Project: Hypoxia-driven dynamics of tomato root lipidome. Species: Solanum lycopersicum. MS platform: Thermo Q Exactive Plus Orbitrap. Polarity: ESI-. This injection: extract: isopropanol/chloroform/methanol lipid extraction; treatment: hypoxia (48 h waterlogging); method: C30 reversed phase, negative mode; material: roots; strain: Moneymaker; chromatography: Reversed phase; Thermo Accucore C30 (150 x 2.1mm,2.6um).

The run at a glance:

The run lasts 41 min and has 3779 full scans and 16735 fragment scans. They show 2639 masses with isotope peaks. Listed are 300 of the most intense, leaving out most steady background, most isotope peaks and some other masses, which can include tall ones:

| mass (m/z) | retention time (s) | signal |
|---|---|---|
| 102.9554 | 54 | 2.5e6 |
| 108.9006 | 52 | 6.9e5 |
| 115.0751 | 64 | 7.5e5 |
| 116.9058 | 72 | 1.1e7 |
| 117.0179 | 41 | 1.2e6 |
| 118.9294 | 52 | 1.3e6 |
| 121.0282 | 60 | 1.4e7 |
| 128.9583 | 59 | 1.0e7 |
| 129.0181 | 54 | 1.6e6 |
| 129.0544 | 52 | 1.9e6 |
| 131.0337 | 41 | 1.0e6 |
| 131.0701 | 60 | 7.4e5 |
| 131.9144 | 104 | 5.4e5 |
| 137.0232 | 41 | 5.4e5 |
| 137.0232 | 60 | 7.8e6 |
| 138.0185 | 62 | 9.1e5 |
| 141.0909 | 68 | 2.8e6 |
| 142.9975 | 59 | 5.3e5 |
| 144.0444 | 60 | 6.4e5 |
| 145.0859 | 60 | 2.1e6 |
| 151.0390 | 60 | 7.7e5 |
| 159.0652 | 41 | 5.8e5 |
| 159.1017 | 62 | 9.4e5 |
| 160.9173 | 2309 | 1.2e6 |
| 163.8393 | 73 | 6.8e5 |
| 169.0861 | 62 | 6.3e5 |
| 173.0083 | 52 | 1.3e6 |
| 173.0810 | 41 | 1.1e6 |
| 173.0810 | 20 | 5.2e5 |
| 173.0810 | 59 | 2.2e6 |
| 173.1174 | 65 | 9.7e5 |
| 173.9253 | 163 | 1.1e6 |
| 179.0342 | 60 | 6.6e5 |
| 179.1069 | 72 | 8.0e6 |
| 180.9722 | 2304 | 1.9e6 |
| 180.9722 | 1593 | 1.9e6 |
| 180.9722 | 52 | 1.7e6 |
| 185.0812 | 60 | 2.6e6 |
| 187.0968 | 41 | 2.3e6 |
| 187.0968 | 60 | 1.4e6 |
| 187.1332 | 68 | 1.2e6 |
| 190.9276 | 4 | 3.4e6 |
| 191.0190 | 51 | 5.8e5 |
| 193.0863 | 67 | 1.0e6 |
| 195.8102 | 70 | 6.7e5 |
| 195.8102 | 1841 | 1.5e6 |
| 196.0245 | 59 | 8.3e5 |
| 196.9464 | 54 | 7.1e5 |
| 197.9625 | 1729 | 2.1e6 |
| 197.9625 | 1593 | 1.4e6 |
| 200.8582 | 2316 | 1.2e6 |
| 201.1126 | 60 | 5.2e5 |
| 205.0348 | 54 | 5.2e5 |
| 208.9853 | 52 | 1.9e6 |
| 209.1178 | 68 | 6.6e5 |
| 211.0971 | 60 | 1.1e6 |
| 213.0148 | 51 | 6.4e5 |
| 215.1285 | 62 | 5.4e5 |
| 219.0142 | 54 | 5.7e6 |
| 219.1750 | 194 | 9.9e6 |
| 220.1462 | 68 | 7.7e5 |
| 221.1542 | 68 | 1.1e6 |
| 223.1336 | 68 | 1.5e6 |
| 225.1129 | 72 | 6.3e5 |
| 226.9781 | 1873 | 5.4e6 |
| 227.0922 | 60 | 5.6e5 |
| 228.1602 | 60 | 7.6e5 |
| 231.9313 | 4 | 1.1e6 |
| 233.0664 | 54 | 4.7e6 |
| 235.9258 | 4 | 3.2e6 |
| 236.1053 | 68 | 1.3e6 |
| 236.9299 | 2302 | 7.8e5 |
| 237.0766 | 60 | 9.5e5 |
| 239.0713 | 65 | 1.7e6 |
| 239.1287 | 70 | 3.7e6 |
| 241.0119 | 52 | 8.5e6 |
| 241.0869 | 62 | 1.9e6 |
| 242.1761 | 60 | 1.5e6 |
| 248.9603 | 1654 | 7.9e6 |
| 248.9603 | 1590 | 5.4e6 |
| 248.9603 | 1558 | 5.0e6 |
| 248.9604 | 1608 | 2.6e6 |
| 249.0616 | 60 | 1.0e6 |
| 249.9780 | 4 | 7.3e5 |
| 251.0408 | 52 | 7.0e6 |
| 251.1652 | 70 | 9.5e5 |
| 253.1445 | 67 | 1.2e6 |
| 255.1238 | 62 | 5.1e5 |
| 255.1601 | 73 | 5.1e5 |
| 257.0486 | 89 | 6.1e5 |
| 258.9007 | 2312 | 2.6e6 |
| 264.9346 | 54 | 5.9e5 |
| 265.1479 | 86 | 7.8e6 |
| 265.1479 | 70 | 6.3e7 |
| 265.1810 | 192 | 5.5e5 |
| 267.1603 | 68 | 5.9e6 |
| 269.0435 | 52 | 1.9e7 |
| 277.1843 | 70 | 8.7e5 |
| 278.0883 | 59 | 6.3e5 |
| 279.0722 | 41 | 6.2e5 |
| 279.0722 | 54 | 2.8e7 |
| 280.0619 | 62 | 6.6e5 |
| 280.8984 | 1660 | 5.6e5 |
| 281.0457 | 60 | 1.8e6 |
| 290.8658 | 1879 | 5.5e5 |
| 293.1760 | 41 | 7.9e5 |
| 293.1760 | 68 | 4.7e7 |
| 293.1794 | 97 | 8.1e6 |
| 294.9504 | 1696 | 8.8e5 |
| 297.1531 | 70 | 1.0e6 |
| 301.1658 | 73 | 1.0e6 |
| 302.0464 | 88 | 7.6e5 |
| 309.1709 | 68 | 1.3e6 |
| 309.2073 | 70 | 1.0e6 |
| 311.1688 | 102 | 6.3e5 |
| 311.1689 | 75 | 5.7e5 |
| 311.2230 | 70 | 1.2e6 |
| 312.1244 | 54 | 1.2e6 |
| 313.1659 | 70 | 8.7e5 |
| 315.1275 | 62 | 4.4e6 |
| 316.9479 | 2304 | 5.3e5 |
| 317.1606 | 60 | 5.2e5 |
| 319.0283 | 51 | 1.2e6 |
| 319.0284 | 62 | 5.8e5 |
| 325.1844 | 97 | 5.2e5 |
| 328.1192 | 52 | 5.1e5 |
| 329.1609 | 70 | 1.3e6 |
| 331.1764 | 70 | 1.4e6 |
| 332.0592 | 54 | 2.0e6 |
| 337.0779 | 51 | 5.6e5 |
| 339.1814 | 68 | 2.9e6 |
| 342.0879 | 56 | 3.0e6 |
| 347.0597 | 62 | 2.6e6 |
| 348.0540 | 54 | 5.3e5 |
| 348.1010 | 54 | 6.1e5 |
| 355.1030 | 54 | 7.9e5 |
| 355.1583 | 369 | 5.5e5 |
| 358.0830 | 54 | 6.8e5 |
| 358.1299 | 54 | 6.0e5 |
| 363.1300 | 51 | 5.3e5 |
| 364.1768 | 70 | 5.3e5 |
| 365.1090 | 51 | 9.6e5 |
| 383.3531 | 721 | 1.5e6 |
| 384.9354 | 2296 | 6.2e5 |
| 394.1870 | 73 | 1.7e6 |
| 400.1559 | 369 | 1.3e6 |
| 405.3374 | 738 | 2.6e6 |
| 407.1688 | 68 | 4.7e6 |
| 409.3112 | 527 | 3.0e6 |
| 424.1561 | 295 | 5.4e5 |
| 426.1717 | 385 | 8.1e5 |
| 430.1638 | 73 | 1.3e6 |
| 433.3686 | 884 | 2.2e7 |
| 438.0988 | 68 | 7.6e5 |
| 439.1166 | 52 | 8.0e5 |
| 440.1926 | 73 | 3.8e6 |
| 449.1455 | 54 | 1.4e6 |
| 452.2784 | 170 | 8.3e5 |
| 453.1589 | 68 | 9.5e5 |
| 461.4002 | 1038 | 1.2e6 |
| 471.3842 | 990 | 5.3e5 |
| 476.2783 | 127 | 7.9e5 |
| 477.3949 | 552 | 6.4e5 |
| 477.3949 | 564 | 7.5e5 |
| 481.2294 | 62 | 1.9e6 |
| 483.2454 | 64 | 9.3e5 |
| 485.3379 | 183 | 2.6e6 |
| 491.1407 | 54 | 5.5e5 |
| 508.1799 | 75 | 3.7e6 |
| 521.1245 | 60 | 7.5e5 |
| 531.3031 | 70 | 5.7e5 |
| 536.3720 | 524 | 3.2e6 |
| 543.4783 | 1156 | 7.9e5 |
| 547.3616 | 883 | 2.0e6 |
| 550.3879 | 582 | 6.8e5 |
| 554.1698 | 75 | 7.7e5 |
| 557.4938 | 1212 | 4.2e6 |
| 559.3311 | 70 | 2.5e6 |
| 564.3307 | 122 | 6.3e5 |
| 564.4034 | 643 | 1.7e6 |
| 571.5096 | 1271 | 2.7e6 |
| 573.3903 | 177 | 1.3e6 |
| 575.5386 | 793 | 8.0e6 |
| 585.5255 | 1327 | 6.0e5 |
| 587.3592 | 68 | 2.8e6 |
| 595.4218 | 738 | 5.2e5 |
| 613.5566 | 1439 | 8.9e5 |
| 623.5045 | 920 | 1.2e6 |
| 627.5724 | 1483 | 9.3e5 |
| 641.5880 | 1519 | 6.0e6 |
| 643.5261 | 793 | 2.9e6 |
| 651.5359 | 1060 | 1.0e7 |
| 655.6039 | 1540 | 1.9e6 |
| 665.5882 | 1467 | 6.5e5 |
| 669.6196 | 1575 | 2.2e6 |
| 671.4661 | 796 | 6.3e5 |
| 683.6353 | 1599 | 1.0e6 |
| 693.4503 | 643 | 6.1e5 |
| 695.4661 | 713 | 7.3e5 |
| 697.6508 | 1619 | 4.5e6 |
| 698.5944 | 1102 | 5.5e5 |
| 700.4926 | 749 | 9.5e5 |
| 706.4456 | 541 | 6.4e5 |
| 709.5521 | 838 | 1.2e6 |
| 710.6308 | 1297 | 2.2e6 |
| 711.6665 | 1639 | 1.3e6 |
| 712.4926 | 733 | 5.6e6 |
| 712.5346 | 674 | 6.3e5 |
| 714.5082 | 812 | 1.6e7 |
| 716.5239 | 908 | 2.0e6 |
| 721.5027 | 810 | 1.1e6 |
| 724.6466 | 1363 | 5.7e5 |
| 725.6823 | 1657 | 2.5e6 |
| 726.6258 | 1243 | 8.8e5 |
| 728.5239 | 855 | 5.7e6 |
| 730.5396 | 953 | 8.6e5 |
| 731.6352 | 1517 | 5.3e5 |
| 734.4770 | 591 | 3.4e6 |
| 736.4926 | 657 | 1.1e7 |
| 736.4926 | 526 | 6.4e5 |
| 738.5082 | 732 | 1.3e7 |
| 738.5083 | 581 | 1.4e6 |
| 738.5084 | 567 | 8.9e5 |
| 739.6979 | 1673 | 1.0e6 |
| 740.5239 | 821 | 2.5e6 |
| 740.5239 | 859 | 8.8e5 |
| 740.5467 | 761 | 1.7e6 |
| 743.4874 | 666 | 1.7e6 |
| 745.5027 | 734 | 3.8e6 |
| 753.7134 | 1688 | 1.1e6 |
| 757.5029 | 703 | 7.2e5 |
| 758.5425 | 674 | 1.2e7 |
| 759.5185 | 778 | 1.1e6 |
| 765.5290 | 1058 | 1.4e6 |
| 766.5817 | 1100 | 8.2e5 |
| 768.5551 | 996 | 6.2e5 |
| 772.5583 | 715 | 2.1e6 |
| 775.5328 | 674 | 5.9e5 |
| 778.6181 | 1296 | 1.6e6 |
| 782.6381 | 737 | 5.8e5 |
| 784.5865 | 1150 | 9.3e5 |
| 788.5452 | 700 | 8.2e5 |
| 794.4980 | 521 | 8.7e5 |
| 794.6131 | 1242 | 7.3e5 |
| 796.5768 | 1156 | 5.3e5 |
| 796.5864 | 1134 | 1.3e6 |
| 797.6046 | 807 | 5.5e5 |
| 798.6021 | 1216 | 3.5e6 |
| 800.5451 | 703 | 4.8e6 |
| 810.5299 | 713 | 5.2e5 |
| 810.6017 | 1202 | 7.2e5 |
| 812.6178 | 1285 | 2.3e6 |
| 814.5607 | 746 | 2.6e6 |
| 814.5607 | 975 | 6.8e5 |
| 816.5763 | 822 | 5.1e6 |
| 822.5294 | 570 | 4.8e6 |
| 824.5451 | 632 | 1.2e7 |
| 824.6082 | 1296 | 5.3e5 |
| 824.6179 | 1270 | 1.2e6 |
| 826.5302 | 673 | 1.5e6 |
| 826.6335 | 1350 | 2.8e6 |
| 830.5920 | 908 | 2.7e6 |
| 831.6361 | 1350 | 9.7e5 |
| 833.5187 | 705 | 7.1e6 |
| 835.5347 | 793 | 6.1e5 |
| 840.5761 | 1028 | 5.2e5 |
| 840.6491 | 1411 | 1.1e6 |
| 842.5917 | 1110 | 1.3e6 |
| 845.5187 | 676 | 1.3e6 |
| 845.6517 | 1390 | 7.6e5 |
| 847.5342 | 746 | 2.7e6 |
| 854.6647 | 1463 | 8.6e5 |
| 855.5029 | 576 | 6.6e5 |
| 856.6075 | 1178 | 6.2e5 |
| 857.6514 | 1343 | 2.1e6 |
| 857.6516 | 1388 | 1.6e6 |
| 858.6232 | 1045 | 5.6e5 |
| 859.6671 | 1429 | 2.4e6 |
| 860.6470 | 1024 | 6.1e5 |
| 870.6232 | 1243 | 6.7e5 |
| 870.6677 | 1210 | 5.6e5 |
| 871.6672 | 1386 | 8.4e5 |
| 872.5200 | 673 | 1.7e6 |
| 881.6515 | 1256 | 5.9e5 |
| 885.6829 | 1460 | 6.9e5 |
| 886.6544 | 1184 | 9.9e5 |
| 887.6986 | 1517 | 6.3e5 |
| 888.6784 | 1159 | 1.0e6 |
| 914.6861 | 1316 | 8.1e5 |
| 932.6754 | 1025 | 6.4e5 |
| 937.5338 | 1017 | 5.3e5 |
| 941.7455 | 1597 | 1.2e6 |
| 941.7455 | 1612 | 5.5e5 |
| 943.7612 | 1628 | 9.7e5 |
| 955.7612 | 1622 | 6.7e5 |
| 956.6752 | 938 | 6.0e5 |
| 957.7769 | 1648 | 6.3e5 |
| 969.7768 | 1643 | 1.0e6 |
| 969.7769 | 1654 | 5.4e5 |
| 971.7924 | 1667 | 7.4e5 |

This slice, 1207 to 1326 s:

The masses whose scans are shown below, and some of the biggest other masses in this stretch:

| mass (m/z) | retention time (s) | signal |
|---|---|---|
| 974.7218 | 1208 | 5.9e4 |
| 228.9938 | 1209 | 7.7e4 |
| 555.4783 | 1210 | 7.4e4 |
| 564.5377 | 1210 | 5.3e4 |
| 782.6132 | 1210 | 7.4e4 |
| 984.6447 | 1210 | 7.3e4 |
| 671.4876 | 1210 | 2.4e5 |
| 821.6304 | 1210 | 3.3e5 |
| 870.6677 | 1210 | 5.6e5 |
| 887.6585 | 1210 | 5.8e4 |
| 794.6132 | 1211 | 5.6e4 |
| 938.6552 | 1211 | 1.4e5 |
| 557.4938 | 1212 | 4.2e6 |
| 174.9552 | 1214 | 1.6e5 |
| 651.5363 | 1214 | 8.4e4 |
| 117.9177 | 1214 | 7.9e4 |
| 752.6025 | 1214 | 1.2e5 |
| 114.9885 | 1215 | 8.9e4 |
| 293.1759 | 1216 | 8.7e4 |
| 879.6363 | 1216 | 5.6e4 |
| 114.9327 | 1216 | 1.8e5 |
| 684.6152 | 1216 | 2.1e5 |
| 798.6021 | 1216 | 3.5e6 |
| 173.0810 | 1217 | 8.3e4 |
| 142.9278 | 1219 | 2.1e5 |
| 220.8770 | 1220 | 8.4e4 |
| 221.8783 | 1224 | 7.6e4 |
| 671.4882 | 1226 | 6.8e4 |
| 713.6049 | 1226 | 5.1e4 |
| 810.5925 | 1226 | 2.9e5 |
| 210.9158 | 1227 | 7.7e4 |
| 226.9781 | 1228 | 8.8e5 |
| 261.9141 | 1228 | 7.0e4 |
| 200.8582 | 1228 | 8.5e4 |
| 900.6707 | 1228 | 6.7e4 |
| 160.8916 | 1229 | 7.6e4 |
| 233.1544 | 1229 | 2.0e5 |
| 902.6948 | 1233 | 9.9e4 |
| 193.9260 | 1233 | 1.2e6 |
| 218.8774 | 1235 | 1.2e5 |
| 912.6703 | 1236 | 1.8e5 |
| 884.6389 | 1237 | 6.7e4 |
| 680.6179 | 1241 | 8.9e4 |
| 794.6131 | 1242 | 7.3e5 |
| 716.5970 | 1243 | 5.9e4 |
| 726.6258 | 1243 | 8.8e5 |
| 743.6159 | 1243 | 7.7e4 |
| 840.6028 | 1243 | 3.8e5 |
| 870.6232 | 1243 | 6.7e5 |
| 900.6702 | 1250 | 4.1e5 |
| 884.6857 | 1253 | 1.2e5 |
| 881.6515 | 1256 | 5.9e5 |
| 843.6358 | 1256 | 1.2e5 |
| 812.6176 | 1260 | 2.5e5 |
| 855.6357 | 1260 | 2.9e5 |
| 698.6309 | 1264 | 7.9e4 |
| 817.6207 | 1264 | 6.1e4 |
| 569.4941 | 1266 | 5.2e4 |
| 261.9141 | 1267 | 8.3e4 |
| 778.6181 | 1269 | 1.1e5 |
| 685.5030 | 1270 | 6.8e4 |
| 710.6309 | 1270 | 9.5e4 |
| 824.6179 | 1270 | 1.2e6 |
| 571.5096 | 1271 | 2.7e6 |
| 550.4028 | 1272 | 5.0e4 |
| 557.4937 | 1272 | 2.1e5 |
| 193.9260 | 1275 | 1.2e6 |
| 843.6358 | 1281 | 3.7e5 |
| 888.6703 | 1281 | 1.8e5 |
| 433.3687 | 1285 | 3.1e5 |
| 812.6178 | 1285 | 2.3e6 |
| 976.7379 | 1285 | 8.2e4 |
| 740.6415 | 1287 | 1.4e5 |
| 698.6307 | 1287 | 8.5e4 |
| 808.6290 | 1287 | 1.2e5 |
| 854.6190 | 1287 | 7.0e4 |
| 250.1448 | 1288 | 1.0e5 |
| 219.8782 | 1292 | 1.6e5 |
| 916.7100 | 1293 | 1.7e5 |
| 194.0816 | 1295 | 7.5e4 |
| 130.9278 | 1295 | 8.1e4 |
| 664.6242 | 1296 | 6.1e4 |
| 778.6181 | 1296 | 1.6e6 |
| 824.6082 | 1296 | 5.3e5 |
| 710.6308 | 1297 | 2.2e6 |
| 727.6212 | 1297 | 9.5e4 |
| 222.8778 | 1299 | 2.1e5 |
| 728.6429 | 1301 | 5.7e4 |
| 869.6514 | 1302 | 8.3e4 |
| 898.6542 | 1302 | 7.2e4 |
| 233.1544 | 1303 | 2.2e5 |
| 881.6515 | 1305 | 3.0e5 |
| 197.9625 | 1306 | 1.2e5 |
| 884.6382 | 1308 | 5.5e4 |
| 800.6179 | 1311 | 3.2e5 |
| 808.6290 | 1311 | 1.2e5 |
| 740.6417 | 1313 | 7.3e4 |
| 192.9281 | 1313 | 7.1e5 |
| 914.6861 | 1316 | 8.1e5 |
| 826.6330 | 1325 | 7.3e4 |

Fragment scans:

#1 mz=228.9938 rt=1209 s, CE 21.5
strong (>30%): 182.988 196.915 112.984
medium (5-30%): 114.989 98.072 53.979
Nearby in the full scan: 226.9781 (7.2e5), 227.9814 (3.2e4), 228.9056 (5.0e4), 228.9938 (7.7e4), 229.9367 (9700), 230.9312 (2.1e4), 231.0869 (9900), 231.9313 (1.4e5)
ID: Tentative composition C4H3F6O4-. This ion alone may not settle the call.

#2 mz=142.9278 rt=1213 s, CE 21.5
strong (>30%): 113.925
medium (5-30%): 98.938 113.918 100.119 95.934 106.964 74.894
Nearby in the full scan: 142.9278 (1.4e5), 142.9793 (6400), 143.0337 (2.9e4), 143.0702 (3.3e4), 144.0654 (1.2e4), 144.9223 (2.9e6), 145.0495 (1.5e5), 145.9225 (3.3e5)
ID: Reads as inorganic or metal-containing ion. Confidence 0.65.

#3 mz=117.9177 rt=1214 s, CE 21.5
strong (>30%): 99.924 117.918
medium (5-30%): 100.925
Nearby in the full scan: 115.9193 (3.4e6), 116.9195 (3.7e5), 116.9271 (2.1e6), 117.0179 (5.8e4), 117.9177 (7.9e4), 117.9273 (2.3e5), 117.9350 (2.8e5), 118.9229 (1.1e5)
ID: Reads as inorganic or metal-containing ion. A better scan would help confirm this. Confidence 0.78. The spectrum may be mixed.

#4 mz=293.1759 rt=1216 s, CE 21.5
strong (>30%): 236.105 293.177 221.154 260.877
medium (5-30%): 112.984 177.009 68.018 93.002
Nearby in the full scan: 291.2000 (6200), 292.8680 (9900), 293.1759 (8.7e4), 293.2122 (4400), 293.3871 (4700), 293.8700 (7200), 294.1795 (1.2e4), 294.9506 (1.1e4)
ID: C17H25O4-; most likely C17H26O4 as [M-H]-. No structure assigned. A better scan would help confirm this. Confidence 0.77.
Peak formulas, by exact mass:
- 293.177 C17H25O4- precursor
- 236.105 C13H16O4-•
- 221.154 C14H21O2-

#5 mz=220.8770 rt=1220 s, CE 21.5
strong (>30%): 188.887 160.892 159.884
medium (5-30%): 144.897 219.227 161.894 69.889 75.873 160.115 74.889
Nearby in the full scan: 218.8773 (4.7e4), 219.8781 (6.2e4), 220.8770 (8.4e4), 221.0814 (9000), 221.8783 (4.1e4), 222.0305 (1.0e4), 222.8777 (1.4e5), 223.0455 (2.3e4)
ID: Reads as inorganic or metal-containing ion. Confidence 0.80.

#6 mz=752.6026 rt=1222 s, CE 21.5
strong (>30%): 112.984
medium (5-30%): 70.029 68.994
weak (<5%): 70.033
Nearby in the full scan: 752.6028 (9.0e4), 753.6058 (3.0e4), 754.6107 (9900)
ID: Tentative composition C42H83NNaO8-. This ion alone may not settle the call.

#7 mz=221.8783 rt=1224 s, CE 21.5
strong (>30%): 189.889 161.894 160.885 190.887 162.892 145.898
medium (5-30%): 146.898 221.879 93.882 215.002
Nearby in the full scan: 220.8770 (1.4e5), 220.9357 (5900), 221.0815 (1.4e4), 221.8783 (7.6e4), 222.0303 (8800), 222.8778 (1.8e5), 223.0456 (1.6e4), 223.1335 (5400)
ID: Reads as inorganic or metal-containing ion. Confidence 0.80.

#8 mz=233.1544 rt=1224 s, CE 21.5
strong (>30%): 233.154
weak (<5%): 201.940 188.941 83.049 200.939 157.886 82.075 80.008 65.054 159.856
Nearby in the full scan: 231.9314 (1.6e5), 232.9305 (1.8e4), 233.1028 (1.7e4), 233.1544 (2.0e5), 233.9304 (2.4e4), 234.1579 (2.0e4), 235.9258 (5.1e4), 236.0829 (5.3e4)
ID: Reads as inorganic or metal-containing ion. A better scan would help confirm this. Confidence 0.78.

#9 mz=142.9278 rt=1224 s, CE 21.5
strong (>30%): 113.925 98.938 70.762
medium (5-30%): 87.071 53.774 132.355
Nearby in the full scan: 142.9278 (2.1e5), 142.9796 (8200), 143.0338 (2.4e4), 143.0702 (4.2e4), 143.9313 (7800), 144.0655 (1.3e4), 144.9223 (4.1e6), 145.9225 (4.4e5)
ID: Reads as inorganic or metal-containing ion. A better scan would help confirm this. Confidence 0.78.

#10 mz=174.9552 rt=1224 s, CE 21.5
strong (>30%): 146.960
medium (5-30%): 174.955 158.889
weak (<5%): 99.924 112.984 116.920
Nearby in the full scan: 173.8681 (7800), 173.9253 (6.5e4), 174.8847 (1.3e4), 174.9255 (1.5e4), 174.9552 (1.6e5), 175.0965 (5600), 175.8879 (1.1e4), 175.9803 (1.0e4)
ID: Tentative composition C4ClN2O4-. Confidence 0.63.
Peak formulas, by exact mass:
- 174.955 C4ClN2O4- precursor
- 146.960 C3ClN2O3-
Ranked candidates for C4HClN2O4 [M-H]-:
- 1-chloro-1,3-diazinane-2,4,5,6-tetrone, O=C1NC(=O)N(Cl)C(=O)C1=O 13%
- O=C1NC(=O)C(=O)N(Cl)C1=O (in silico) 9%
- none of these 78%

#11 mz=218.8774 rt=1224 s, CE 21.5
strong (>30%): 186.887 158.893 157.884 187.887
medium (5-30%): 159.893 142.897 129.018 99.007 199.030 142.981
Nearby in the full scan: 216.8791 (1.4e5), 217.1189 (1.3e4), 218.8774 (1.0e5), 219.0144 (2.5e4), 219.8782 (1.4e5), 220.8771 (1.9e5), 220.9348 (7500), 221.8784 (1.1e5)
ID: Reads as inorganic or metal-containing ion. Confidence 0.80.

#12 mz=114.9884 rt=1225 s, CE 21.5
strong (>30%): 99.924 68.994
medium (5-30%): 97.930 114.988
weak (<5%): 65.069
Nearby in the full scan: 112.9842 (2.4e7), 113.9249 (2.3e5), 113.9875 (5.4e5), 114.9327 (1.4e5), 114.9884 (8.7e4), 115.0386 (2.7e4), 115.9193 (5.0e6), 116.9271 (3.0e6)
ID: Reads as inorganic or metal-containing ion. A better scan would help confirm this. Confidence 0.78. The spectrum may be mixed.

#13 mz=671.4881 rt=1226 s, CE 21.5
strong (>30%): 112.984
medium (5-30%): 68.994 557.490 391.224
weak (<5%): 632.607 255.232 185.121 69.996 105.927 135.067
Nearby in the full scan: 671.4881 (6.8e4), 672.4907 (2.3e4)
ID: Tentative composition C39H66F3O5-. This ion alone may not settle the call.

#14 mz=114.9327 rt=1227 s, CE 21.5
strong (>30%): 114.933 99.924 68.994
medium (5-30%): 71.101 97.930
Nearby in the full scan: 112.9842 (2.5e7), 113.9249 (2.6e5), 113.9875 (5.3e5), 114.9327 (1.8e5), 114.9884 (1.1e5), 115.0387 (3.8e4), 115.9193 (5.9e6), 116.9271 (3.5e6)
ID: Reads as inorganic or metal-containing ion. A better scan would help confirm this. Confidence 0.78.

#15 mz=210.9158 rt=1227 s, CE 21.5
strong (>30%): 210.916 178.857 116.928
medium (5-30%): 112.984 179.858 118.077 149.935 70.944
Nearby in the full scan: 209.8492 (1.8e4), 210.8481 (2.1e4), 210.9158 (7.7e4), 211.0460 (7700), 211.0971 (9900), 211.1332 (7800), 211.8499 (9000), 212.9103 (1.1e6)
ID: Reads as inorganic or metal-containing ion. Confidence 0.80.

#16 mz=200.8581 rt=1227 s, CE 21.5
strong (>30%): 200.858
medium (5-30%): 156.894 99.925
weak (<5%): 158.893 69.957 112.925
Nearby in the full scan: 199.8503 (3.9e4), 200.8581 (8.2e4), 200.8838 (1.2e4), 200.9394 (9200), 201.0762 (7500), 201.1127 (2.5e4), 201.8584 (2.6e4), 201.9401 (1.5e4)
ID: Reads as inorganic or metal-containing ion. Confidence 0.65.

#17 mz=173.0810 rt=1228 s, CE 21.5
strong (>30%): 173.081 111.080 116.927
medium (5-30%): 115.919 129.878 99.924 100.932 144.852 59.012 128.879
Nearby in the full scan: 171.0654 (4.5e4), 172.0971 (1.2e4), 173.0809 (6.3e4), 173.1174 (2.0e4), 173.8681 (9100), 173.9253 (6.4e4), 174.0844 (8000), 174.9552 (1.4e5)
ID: Reads as inorganic or metal-containing ion. A better scan would help confirm this. Confidence 0.78.

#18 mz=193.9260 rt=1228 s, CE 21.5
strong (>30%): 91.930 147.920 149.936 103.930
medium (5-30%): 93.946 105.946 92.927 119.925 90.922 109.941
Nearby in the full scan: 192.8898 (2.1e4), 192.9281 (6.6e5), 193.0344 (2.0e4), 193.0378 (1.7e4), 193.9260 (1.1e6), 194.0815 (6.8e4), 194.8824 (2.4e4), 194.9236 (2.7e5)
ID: Reads as inorganic or metal-containing ion. Confidence 0.80.

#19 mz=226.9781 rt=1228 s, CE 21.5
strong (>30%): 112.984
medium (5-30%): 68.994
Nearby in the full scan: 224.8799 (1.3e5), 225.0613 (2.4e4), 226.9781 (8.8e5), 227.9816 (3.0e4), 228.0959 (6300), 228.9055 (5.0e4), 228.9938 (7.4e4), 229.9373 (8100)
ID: Reads as inorganic or metal-containing ion. A better scan would help confirm this. Confidence 0.78.

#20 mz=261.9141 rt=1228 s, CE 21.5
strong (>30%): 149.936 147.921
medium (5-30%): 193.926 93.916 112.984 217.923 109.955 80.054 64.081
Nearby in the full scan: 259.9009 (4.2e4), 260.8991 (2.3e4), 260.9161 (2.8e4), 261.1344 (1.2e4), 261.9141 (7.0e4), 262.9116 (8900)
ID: Reads as inorganic or metal-containing ion. Confidence 0.80.

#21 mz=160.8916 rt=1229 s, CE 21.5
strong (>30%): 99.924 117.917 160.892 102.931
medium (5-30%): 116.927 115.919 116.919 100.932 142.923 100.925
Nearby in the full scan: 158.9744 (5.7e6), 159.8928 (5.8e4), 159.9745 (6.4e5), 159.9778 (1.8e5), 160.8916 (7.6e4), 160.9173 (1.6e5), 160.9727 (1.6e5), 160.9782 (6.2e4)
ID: Reads as inorganic or metal-containing ion. Confidence 0.80. The spectrum may be mixed.

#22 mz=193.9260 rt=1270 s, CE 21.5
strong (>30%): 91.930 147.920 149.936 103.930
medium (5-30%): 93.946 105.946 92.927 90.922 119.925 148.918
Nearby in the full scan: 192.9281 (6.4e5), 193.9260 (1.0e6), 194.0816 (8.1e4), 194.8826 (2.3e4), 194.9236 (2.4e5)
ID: Reads as inorganic or metal-containing ion. Confidence 0.80.

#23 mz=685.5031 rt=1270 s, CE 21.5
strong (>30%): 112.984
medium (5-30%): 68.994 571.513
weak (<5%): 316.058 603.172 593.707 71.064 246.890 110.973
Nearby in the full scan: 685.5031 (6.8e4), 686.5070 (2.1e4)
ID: Tentative composition C40H68F3O5-. This ion alone may not settle the call.

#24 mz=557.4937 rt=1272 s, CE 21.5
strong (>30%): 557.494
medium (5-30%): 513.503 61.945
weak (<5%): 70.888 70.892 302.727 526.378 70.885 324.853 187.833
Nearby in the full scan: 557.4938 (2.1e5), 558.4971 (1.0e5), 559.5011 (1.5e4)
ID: Tentative composition C37H65O3-. A better scan would help confirm this.

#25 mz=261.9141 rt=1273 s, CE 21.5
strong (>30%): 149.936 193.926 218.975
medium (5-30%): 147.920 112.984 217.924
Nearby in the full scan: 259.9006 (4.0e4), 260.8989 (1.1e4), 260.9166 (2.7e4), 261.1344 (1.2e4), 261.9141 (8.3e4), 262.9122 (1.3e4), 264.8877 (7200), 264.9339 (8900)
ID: Reads as inorganic or metal-containing ion. Confidence 0.80.

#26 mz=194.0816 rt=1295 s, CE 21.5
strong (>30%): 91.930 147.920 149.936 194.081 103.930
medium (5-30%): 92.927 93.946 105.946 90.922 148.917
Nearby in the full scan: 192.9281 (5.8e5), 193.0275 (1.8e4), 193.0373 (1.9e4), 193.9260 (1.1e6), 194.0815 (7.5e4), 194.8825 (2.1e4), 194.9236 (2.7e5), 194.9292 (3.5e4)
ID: Reads as inorganic or metal-containing ion. Confidence 0.80. The spectrum may be mixed.

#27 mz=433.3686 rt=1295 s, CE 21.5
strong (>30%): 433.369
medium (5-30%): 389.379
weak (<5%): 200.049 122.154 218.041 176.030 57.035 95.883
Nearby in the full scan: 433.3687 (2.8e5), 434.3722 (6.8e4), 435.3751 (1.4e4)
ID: Tentative composition C28H49O3-. Confidence 0.84.
Peak formulas, by exact mass:
- 433.369 C28H49O3- precursor
- 389.379 C27H49O-
- 57.035 C3H5O-

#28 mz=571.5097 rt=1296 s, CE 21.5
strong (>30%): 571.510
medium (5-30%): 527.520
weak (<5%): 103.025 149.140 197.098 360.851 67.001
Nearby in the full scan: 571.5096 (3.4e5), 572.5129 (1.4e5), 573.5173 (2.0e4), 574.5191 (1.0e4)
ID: Tentative composition C38H67O3-. Confidence 0.86.
Peak formulas, by exact mass:
- 571.510 C38H67O3- precursor
- 527.520 C37H67O-

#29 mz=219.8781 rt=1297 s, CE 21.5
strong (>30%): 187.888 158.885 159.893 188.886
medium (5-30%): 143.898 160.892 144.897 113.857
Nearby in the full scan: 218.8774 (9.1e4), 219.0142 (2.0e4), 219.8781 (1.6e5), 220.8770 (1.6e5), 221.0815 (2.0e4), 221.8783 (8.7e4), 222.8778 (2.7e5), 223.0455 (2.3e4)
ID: Reads as inorganic or metal-containing ion. Confidence 0.80.

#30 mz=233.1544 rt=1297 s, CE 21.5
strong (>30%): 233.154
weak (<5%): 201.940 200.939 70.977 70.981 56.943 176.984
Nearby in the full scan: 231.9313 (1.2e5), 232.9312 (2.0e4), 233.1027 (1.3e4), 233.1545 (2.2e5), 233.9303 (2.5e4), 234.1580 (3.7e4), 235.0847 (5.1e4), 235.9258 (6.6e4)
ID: Reads as inorganic or metal-containing ion. A better scan would help confirm this. Confidence 0.78.

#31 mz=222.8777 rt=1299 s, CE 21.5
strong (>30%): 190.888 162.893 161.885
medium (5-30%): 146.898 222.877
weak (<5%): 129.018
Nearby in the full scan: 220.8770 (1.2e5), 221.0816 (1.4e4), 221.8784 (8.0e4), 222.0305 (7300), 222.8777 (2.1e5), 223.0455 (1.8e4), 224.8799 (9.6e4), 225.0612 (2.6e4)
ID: Reads as inorganic or metal-containing ion. Confidence 0.80.

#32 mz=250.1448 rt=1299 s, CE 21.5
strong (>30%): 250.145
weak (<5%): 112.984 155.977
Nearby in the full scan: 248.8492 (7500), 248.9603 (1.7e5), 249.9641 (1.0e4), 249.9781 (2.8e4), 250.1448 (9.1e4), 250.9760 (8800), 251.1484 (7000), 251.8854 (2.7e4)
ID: Reads as inorganic or metal-containing ion. A better scan would help confirm this. Confidence 0.78.

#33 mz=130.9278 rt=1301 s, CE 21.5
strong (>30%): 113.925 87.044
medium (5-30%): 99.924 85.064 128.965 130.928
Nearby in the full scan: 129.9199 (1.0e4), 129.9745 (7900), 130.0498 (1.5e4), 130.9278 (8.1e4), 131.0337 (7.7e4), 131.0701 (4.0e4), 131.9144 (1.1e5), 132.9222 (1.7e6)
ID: Reads as inorganic or metal-containing ion. Confidence 0.80. The spectrum may be mixed.

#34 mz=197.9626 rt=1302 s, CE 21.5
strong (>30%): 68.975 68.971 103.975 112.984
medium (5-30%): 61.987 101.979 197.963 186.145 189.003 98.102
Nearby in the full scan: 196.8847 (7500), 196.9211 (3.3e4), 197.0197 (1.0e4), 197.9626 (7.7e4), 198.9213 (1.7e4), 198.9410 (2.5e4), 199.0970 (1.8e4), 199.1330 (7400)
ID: Reads as inorganic or metal-containing ion. Confidence 0.80.

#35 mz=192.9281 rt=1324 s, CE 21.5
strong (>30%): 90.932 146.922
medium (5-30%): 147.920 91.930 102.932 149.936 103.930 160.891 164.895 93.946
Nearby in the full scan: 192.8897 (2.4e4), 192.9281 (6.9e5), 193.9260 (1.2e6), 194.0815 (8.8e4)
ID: Reads as inorganic or metal-containing ion. Confidence 0.80.

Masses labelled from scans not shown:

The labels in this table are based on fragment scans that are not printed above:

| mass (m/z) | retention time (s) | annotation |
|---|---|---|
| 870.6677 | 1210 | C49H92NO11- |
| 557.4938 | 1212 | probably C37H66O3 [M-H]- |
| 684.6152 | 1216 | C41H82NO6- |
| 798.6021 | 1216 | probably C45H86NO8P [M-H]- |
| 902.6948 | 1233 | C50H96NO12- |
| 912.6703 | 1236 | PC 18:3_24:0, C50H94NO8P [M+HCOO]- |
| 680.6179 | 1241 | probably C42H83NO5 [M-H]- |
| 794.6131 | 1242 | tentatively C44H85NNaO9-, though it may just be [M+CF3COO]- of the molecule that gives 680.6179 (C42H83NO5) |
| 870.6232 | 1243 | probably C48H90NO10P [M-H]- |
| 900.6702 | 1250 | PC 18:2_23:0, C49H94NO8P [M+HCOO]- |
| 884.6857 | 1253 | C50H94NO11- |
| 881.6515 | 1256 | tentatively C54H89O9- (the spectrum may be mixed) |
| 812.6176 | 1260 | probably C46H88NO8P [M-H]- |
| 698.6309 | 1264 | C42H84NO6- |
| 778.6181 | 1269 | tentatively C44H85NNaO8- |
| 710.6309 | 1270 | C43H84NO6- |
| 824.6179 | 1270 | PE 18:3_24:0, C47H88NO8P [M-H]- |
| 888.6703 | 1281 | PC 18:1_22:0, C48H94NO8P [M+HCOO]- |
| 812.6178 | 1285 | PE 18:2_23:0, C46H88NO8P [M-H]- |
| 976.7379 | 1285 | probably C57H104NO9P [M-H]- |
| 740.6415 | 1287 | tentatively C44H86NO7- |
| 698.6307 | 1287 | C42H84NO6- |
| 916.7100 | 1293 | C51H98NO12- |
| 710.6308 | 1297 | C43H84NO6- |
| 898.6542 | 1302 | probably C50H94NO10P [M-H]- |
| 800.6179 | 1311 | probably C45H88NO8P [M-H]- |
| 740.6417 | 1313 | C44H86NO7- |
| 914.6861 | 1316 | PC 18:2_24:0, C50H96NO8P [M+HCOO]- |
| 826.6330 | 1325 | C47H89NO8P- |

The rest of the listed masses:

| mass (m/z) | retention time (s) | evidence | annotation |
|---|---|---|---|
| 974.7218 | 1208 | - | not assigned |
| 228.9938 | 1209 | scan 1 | tentatively C4H3F6O4- |
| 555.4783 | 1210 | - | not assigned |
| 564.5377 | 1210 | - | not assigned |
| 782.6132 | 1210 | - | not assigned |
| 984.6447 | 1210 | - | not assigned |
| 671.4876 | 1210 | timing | probably [M+CF3COO]- of the molecule that gives 557.4938 (C37H66O3) |
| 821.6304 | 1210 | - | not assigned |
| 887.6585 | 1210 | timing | probably [M+NO3]- of the molecule that gives 870.6677 (C48H91NO9) |
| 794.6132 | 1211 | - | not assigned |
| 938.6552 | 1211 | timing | probably [M+HCOO+HCOONa]- of the molecule that gives 870.6677 (C48H91NO9) |
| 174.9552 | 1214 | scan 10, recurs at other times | tentatively C4ClN2O4- (perhaps background, or a peak's tail) |
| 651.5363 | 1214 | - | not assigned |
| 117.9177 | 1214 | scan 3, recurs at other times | probably an inorganic or metal-containing ion (perhaps background, or a peak's tail) |
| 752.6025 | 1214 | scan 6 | tentatively C42H83NNaO8- |
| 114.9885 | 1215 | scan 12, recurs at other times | probably an inorganic or metal-containing ion (perhaps background, or a peak's tail) |
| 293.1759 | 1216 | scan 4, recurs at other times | probably C17H26O4 [M-H]- (perhaps background, or a peak's tail) |
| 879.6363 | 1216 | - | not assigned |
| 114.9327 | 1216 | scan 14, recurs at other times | probably an inorganic or metal-containing ion (perhaps background, or a peak's tail) |
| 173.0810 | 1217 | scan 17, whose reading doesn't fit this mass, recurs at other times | not assigned (perhaps background, or a peak's tail) |
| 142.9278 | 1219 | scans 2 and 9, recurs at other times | probably an inorganic or metal-containing ion (perhaps background, or a peak's tail) |
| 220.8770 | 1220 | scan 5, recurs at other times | probably an inorganic or metal-containing ion (perhaps background, or a peak's tail) |
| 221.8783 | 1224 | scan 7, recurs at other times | probably an inorganic or metal-containing ion (perhaps background, or a peak's tail) |
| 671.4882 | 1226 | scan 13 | tentatively C39H66F3O5- |
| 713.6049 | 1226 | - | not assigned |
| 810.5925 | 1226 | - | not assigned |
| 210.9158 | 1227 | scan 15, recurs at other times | probably an inorganic or metal-containing ion (perhaps background, or a peak's tail) |
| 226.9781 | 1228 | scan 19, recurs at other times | probably an inorganic or metal-containing ion (perhaps background, or a peak's tail) |
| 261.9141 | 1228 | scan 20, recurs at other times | probably an inorganic or metal-containing ion (perhaps background, or a peak's tail) |
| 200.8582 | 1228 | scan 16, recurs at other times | probably an inorganic or metal-containing ion (perhaps background, or a peak's tail) |
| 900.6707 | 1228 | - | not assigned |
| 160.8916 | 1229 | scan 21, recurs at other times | probably an inorganic or metal-containing ion (perhaps background, or a peak's tail) |
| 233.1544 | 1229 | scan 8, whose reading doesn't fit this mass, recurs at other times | not assigned (perhaps background, or a peak's tail) |
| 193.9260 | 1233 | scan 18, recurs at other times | probably an inorganic or metal-containing ion (perhaps background, or a peak's tail) |
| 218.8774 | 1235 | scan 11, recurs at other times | probably an inorganic or metal-containing ion (perhaps background, or a peak's tail) |
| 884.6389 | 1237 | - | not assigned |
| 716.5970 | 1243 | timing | probably [M+Cl]- of the molecule that gives 680.6179 (C42H83NO5) |
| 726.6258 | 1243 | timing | probably [M+HCOO]- of the molecule that gives 680.6179 (C42H83NO5) |
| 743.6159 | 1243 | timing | probably [M+NO3]- of the molecule that gives 680.6179 (C42H83NO5) |
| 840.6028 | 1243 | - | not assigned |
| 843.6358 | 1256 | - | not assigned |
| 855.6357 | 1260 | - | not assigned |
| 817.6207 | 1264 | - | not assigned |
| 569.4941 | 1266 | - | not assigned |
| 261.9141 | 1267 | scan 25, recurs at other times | probably an inorganic or metal-containing ion (perhaps background, or a peak's tail) |
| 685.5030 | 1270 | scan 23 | tentatively C40H68F3O5- |
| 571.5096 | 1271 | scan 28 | tentatively C38H67O3- |
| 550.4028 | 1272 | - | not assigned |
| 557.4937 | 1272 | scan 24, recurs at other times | tentatively C37H65O3- (perhaps background, or a peak's tail) |
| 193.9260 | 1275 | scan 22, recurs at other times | probably an inorganic or metal-containing ion (perhaps background, or a peak's tail) |
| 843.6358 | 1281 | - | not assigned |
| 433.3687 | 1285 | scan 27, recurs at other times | tentatively C28H49O3- (perhaps background, or a peak's tail) |
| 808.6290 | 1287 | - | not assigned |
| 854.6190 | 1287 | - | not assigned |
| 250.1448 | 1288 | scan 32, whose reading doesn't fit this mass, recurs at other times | not assigned (perhaps background, or a peak's tail) |
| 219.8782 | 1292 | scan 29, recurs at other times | probably an inorganic or metal-containing ion (perhaps background, or a peak's tail) |
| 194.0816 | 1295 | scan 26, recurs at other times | probably an inorganic or metal-containing ion (perhaps background, or a peak's tail) |
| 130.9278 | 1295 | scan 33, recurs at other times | probably an inorganic or metal-containing ion (perhaps background, or a peak's tail) |
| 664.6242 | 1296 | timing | probably [M-H]- of the molecule that gives 710.6308 (C42H83NO4) |
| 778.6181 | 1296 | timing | probably [M+HCOO+HCOONa]- of the molecule that gives 710.6308 (C42H83NO4) |
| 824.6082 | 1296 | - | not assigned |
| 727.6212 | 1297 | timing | probably [M+NO3]- of the molecule that gives 710.6308 (C42H83NO4) |
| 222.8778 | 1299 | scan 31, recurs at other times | probably an inorganic or metal-containing ion (perhaps background, or a peak's tail) |
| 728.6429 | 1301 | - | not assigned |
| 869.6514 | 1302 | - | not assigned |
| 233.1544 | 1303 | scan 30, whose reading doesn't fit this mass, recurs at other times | not assigned (perhaps background, or a peak's tail) |
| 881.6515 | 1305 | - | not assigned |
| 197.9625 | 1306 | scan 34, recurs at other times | probably an inorganic or metal-containing ion (perhaps background, or a peak's tail) |
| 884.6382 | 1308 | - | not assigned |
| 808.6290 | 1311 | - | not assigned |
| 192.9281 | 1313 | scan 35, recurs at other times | probably an inorganic or metal-containing ion (perhaps background, or a peak's tail) |

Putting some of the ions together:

- At 1210 s, 3 masses probably come from one molecule, C48H91NO9: 870.6677 [M+HCOO]-, 887.6585 [M+NO3]- and 938.6552 [M+HCOO+HCOONa]-.
- At 1212 s, 2 masses probably come from one molecule, C37H66O3: 557.4938 [M-H]- and 671.4876 [M+CF3COO]-.
- At 1241 s, 4 masses probably come from one molecule, C42H83NO5: 680.6179 [M-H]-, 726.6258 [M+HCOO]-, 716.5970 [M+Cl]- and 743.6159 [M+NO3]-.
- At 1297 s, 4 masses probably come from one molecule, C42H83NO4: 710.6308 [M+HCOO]-, 664.6242 [M-H]-, 727.6212 [M+NO3]- and 778.6181 [M+HCOO+HCOONa]-.